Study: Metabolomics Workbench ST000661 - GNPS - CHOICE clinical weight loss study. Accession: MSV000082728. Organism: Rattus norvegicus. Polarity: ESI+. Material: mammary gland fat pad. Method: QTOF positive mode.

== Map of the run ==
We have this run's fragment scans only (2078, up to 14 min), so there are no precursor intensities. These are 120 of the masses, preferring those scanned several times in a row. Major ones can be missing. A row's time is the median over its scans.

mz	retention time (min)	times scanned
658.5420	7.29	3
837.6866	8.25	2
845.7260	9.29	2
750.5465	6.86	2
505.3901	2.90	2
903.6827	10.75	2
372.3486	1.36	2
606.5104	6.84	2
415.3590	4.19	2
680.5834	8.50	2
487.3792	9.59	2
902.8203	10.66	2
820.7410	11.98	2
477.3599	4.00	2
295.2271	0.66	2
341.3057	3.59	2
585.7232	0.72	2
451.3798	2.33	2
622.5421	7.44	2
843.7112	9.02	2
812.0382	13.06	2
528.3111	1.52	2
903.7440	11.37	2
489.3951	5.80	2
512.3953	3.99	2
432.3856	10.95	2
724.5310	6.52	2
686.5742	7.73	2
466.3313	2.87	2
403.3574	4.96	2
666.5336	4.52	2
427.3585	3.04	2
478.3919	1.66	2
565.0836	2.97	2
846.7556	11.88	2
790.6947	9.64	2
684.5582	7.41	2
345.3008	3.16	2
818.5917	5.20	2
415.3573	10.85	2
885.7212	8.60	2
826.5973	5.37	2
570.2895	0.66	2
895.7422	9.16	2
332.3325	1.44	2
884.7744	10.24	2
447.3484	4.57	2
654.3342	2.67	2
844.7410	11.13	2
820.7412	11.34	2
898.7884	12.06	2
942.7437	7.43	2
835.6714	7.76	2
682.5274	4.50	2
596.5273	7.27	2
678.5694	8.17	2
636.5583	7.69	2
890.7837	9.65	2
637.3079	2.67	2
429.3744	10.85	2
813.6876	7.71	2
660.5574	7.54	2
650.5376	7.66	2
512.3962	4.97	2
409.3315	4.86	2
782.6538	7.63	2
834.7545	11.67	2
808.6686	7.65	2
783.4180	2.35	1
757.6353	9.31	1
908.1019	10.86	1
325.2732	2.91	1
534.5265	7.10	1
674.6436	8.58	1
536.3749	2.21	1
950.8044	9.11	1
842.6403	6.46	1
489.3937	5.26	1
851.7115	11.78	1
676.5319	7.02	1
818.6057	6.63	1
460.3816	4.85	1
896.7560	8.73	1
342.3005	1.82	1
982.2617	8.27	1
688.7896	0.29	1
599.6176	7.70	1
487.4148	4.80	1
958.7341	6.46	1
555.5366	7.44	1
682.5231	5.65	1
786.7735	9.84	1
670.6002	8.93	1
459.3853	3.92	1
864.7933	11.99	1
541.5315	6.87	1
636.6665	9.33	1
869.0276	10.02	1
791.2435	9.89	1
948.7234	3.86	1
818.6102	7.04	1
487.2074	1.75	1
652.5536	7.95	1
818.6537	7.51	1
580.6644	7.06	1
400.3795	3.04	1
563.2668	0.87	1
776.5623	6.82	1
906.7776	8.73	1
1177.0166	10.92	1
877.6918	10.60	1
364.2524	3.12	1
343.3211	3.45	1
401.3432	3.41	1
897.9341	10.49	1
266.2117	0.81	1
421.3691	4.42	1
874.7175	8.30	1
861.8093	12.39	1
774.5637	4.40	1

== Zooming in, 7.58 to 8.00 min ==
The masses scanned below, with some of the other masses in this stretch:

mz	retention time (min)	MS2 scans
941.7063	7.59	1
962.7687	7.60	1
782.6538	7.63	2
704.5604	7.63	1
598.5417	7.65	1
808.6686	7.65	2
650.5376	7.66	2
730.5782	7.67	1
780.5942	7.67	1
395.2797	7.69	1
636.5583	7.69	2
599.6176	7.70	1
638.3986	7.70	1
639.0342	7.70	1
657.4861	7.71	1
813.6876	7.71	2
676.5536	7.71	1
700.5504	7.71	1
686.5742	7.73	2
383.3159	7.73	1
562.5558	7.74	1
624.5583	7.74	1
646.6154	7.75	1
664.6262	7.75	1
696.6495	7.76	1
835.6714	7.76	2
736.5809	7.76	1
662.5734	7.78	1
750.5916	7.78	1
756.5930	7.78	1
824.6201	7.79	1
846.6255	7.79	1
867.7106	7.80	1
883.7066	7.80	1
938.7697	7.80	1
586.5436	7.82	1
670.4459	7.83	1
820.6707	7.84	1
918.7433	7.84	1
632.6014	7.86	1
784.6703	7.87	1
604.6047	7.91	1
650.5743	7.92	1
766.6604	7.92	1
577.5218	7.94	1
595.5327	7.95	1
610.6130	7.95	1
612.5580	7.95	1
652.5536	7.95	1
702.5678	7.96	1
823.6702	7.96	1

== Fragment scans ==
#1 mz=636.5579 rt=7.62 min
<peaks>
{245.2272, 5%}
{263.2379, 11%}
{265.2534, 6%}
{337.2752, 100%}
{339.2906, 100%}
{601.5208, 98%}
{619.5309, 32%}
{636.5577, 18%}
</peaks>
DG 18:1_18:2, C39H70O5, [M+NH4]+; diacylglycerol by its class-specific fragments. Double-bond positions are not determined.
Peaks: m/z 245.2272 C18H29+ | m/z 263.2379 C18H31O+ | m/z 265.2534 C18H33O+ | m/z 337.2752 C21H37O3+ | m/z 339.2906 C21H39O3+ | m/z 601.5208 C39H69O4+ loss of H2O + NH3 | m/z 619.5309 C39H71O5+ loss of NH3 | m/z 636.5577 C39H74NO5+ (precursor)

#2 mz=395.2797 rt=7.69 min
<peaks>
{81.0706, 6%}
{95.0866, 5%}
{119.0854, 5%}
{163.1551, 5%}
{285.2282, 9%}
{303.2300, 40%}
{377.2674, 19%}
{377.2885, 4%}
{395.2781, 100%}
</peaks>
Neutral losses: H2O to 377.2674. By mass alone: 163.1551 C6H19N4O+, 119.0854 C9H11+, 95.0866 C7H11+, 81.0706 C6H9+. Formula candidates: C19H35N6O3+, score 0.27. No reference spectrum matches.

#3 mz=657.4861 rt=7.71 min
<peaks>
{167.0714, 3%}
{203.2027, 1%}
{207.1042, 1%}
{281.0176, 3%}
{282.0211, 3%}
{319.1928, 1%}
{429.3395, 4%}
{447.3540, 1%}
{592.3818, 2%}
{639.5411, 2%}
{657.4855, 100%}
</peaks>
Appears at about the same time as scan 1, and the two masses fit one molecule, C39H70O5, as [M+NH4]+ there and [M+K]+ here. So this ion is probably C39H70KO5+.

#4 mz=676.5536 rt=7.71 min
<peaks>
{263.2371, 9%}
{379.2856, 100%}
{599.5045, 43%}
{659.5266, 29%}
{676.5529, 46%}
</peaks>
Best ion formula, uncertain: C41H74NO6+.
Peaks: m/z 263.2371 C18H31O+ | m/z 379.2856 C23H39O4+ | m/z 599.5045 C39H67O4+ loss of C2H7NO2 | m/z 659.5266 C41H71O6+ loss of NH3 | m/z 676.5529 C41H74NO6+ (precursor)

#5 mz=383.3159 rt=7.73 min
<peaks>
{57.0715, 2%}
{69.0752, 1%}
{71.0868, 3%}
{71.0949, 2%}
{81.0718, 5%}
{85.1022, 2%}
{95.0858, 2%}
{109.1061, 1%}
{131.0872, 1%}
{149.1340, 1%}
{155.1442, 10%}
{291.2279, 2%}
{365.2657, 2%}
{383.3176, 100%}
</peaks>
By mass alone: 155.1442 C10H19O+, 95.0858 C7H11+, 85.1022 C6H13+. No formula scored well. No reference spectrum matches.

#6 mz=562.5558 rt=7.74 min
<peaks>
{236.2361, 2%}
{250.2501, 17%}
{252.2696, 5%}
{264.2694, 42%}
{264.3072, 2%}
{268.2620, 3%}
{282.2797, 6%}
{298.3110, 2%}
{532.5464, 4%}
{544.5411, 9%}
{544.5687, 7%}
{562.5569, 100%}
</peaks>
ceramide; Cer 18:1;O2/19:0; C37H73NO3; [M+H-H2O]+. Double-bond positions are not determined.
Peaks: m/z 252.2696 C17H34N+ | m/z 264.2694 C18H34N+ | m/z 282.2797 C18H36NO+ | m/z 298.3110 C19H40NO+ | m/z 532.5464 C36H70NO+ loss of CH2O | m/z 562.5569 C37H72NO2+ (precursor)

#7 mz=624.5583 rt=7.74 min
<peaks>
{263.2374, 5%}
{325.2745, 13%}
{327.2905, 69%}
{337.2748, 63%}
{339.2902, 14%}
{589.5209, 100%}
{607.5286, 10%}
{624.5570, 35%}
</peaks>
Fragments are those of a diacylglycerol. Mass fits DG 17:0_18:2, C38H70O5, as [M+NH4]+.
Peaks: m/z 263.2374 C18H31O+ | m/z 325.2745 C20H37O3+ | m/z 327.2905 C20H39O3+ | m/z 337.2748 C21H37O3+ | m/z 339.2902 C21H39O3+ | m/z 589.5209 C38H69O4+ loss of H2O + NH3 | m/z 607.5286 C38H71O5+ loss of NH3 | m/z 624.5570 C38H74NO5+ (precursor)

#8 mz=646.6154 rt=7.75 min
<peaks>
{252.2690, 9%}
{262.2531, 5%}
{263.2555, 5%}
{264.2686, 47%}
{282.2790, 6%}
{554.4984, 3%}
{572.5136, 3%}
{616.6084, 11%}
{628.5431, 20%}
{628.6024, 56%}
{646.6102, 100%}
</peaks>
Level 3: Cer 18:1;O2/24:2 | C42H79NO3 | [M+H]+.
Peaks: m/z 252.2690 C17H34N+ | m/z 262.2531 C18H32N+ | m/z 264.2686 C18H34N+ | m/z 282.2790 C18H36NO+ | m/z 628.6024 C42H78NO2+ loss of H2O | m/z 646.6102 C42H80NO3+ (precursor)

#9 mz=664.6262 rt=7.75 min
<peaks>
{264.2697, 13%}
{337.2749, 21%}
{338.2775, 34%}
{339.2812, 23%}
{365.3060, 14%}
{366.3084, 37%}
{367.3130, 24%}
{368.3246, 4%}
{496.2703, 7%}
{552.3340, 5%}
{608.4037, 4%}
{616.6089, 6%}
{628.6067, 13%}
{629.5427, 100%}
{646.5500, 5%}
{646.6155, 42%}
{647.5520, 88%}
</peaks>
Best ion formula, uncertain: C42H82NO4+. This ion alone may not settle the call. Much of the strong signal is not assigned to this ion.

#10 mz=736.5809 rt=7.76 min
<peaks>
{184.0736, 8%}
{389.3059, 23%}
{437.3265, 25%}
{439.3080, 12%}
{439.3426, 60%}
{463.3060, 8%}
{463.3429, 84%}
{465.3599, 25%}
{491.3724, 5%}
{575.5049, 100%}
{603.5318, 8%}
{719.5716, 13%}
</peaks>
Formula candidates: C40H84NO6P2+, score 0.14. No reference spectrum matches.

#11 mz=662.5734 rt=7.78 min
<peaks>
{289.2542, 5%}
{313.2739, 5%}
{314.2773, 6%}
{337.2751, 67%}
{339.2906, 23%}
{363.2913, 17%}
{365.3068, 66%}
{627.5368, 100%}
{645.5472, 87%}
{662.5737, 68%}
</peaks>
Fragments are those of a diacylglycerol. Mass fits DG 38:4, C41H72O5, as [M+NH4]+. Sum composition; the individual chains are not resolved.
Peaks: m/z 289.2542 C20H33O+ | m/z 313.2739 C19H37O3+ | m/z 337.2751 C21H37O3+ | m/z 339.2906 C21H39O3+ | m/z 363.2913 C23H39O3+ | m/z 365.3068 C23H41O3+ | m/z 627.5368 C41H71O4+ loss of H2O + NH3 | m/z 645.5472 C41H73O5+ loss of NH3 | m/z 662.5737 C41H76NO5+ (precursor)

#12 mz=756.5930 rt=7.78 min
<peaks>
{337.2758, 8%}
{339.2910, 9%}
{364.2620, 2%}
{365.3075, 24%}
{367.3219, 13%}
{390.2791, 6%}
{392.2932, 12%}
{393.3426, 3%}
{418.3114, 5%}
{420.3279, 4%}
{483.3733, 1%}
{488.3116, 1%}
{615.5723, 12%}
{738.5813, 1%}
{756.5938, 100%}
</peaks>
[M+H]+ of PE O-38:3, C43H82NO7P. (p = 0.97).
Peaks: m/z 337.2758 C21H37O3+ | m/z 339.2910 C21H39O3+ | m/z 364.2620 C18H39NO4P+ | m/z 365.3075 C23H41O3+ | m/z 367.3219 C23H43O3+ | m/z 392.2932 C20H43NO4P+ | m/z 418.3114 C22H45NO4P+ | m/z 615.5723 C41H75O3+ | m/z 738.5813 C43H81NO6P+ loss of H2O | m/z 756.5938 C43H83NO7P+ (precursor)

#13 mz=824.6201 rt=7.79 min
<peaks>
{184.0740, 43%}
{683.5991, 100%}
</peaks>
Ion formula C47H87NO8P+; adduct and structure open. (p = 1.00).
Peaks: m/z 184.0740 C5H15NO4P+ | m/z 683.5991 C45H79O4+

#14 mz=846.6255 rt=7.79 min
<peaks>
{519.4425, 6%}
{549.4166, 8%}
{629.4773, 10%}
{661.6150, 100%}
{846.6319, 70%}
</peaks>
Fragments are those of a phosphatidylserine. Mass fits PS 40:1, C46H88NO10P, as [M+H]+.
Peaks: m/z 519.4425 C33H59O4+ | m/z 549.4166 C33H57O6+ | m/z 629.4773 C32H70O9P+ | m/z 661.6150 C43H81O4+ | m/z 846.6319 C46H89NO10P+ (precursor)

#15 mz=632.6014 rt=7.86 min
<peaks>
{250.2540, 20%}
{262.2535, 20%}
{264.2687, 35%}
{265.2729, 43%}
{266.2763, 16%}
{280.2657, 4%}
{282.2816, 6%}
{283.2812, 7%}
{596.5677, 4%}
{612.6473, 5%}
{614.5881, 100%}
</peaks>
Lipid: Cer 41:3;O2 (C41H77NO3, [M+H]+). Only the total of carbons and double bonds is known.
Peaks: m/z 250.2540 C17H32N+ | m/z 262.2535 C18H32N+ | m/z 264.2687 C18H34N+ | m/z 280.2657 C18H34NO+ | m/z 282.2816 C18H36NO+ | m/z 614.5881 C41H76NO2+ loss of H2O

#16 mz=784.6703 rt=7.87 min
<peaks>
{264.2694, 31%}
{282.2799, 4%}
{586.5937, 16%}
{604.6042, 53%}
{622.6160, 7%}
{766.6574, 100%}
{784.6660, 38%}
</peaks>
hexosylceramide; HexCer 18:1;O2/22:0; C46H89NO8; [M+H]+. Double-bond positions are not determined.
Peaks: m/z 264.2694 C18H34N+ | m/z 282.2799 C18H36NO+ | m/z 586.5937 C40H76NO+ | m/z 604.6042 C40H78NO2+ | m/z 622.6160 C40H80NO3+ | m/z 766.6574 C46H88NO7+ loss of H2O | m/z 784.6660 C46H90NO8+ (precursor)

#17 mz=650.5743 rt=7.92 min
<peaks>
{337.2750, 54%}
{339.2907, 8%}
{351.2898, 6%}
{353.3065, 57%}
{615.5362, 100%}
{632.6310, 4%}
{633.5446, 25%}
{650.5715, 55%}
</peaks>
Lipid: DG 18:2_19:1 (C40H72O5, [M+NH4]+). Chain lengths come from the fragments; sn-positions and double-bond positions are open.
Peaks: m/z 337.2750 C21H37O3+ | m/z 339.2907 C21H39O3+ | m/z 351.2898 C22H39O3+ | m/z 353.3065 C22H41O3+ | m/z 615.5362 C40H71O4+ loss of H2O + NH3 | m/z 633.5446 C40H73O5+ loss of NH3 | m/z 650.5715 C40H76NO5+ (precursor)

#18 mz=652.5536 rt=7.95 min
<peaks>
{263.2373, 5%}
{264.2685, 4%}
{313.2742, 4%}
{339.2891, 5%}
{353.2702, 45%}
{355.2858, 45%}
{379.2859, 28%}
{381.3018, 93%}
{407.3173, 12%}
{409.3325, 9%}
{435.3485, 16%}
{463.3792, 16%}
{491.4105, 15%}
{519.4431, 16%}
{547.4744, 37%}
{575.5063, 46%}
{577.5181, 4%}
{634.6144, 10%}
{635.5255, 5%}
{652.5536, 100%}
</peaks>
triacylglycerol; TG 36:2; C39H70O6; [M+NH4]+.
Peaks: m/z 263.2373 C18H31O+ | m/z 264.2685 C18H34N+ | m/z 313.2742 C19H37O3+ | m/z 339.2891 C21H39O3+ | m/z 353.2702 C21H37O4+ | m/z 355.2858 C21H39O4+ | m/z 379.2859 C23H39O4+ | m/z 381.3018 C23H41O4+ | m/z 407.3173 C25H43O4+ | m/z 409.3325 C25H45O4+ | m/z 435.3485 C27H47O4+ | m/z 463.3792 C29H51O4+ | m/z 491.4105 C31H55O4+ | m/z 519.4431 C33H59O4+ | m/z 547.4744 C35H63O4+ | m/z 575.5063 C37H67O4+ loss of C2H7NO2 | m/z 577.5181 C37H69O4+ loss of C2H5NO2 | m/z 635.5255 C39H71O6+ loss of NH3 | m/z 652.5536 C39H74NO6+ (precursor)

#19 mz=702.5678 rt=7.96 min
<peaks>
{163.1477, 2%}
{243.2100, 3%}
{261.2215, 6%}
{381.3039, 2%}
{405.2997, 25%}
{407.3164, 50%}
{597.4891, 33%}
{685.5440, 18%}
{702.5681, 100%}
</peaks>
Likely formula C43H72O6 ([M+NH4]+, ion C43H76NO6+). (p = 0.97). Likely class: Glycerolipids.
Peaks: m/z 163.1477 C12H19+ | m/z 261.2215 C18H29O+ | m/z 405.2997 C25H41O4+ | m/z 407.3164 C25H43O4+ | m/z 597.4891 C39H65O4+ | m/z 685.5440 C43H73O6+ loss of NH3 | m/z 702.5681 C43H76NO6+ (precursor)

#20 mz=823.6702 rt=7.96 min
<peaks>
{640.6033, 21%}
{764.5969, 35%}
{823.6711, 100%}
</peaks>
Probably SM 41:1;O2, C46H93N2O6P, as [M+Na]+. (p = 0.87).
Peaks: m/z 764.5969 C43H84NNaO6P+ loss of C3H9N | m/z 823.6711 C46H93N2NaO6P+ (precursor)

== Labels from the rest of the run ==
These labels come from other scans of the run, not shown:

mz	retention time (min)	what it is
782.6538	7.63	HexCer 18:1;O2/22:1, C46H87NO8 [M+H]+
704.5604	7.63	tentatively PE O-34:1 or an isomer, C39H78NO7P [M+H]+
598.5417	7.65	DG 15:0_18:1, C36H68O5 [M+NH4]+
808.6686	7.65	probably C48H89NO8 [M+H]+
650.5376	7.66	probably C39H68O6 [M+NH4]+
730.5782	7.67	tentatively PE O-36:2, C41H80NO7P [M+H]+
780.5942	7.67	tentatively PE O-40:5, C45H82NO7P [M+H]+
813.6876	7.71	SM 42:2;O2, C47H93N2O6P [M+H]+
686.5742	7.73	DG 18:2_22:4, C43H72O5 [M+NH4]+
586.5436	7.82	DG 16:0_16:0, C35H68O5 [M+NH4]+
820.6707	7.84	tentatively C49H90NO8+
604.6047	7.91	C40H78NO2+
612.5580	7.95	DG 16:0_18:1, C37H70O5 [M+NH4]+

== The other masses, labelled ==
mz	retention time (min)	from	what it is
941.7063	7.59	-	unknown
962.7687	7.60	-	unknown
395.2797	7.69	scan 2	unknown
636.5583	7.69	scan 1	DG 18:1_18:2, C39H70O5 [M+NH4]+
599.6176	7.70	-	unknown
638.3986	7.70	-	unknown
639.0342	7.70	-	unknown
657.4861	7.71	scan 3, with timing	probably [M+K]+ of the molecule that gives 636.5583 (DG 18:1_18:2)
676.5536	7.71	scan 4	tentatively C41H74NO6+
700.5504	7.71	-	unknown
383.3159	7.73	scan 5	unknown
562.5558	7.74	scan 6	Cer 18:1;O2/19:0, C37H73NO3 [M+H-H2O]+
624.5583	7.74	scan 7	DG 17:0_18:2, C38H70O5 [M+NH4]+
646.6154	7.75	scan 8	Cer 18:1;O2/24:2, C42H79NO3 [M+H]+
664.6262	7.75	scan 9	tentatively C42H82NO4+ (the spectrum may be mixed)
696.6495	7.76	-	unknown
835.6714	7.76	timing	probably [M+Na]+ of the molecule that gives 813.6876 (SM 42:2;O2)
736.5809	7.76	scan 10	unknown
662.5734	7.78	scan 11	DG 38:4, C41H72O5 [M+NH4]+
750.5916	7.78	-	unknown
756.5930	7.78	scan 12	PE O-38:3, C43H82NO7P [M+H]+
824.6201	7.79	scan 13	C47H87NO8P+
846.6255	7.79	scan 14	PS 40:1, C46H88NO10P [M+H]+
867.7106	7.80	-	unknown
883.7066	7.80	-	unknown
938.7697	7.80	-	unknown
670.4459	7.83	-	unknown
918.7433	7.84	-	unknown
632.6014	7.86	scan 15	Cer 41:3;O2, C41H77NO3 [M+H]+
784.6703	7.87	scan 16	HexCer 18:1;O2/22:0, C46H89NO8 [M+H]+
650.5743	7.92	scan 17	DG 18:2_19:1, C40H72O5 [M+NH4]+
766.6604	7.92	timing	probably [M+H-H2O]+ of the molecule that gives 784.6703 (HexCer 18:1;O2/22:0)
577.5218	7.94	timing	probably [M+H-H2O]+ of the molecule that gives 612.5580 (DG 16:0_18:1)
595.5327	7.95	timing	probably [M+H]+ of the molecule that gives 612.5580 (DG 16:0_18:1)
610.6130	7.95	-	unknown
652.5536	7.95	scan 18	TG 36:2, C39H70O6 [M+NH4]+
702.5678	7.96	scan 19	probably C43H72O6 [M+NH4]+
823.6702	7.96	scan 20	likely SM 41:1;O2, C46H93N2O6P [M+Na]+

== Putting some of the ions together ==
- At 7.69 min, 2 masses probably come from one molecule, DG 18:1_18:2 (C39H70O5): 636.5583 [M+NH4]+ and 657.4861 [M+K]+.
- At 7.71 min, 2 masses probably come from one molecule, SM 42:2;O2 (C47H93N2O6P): 813.6876 [M+H]+ and 835.6714 [M+Na]+.
- At 7.87 min, 2 masses probably come from one molecule, HexCer 18:1;O2/22:0 (C46H89NO8): 784.6703 [M+H]+ and 766.6604 [M+H-H2O]+.
- At 7.95 min, 3 masses probably come from one molecule, DG 16:0_18:1 (C37H70O5): 612.5580 [M+NH4]+, 595.5327 [M+H]+ and 577.5218 [M+H-H2O]+.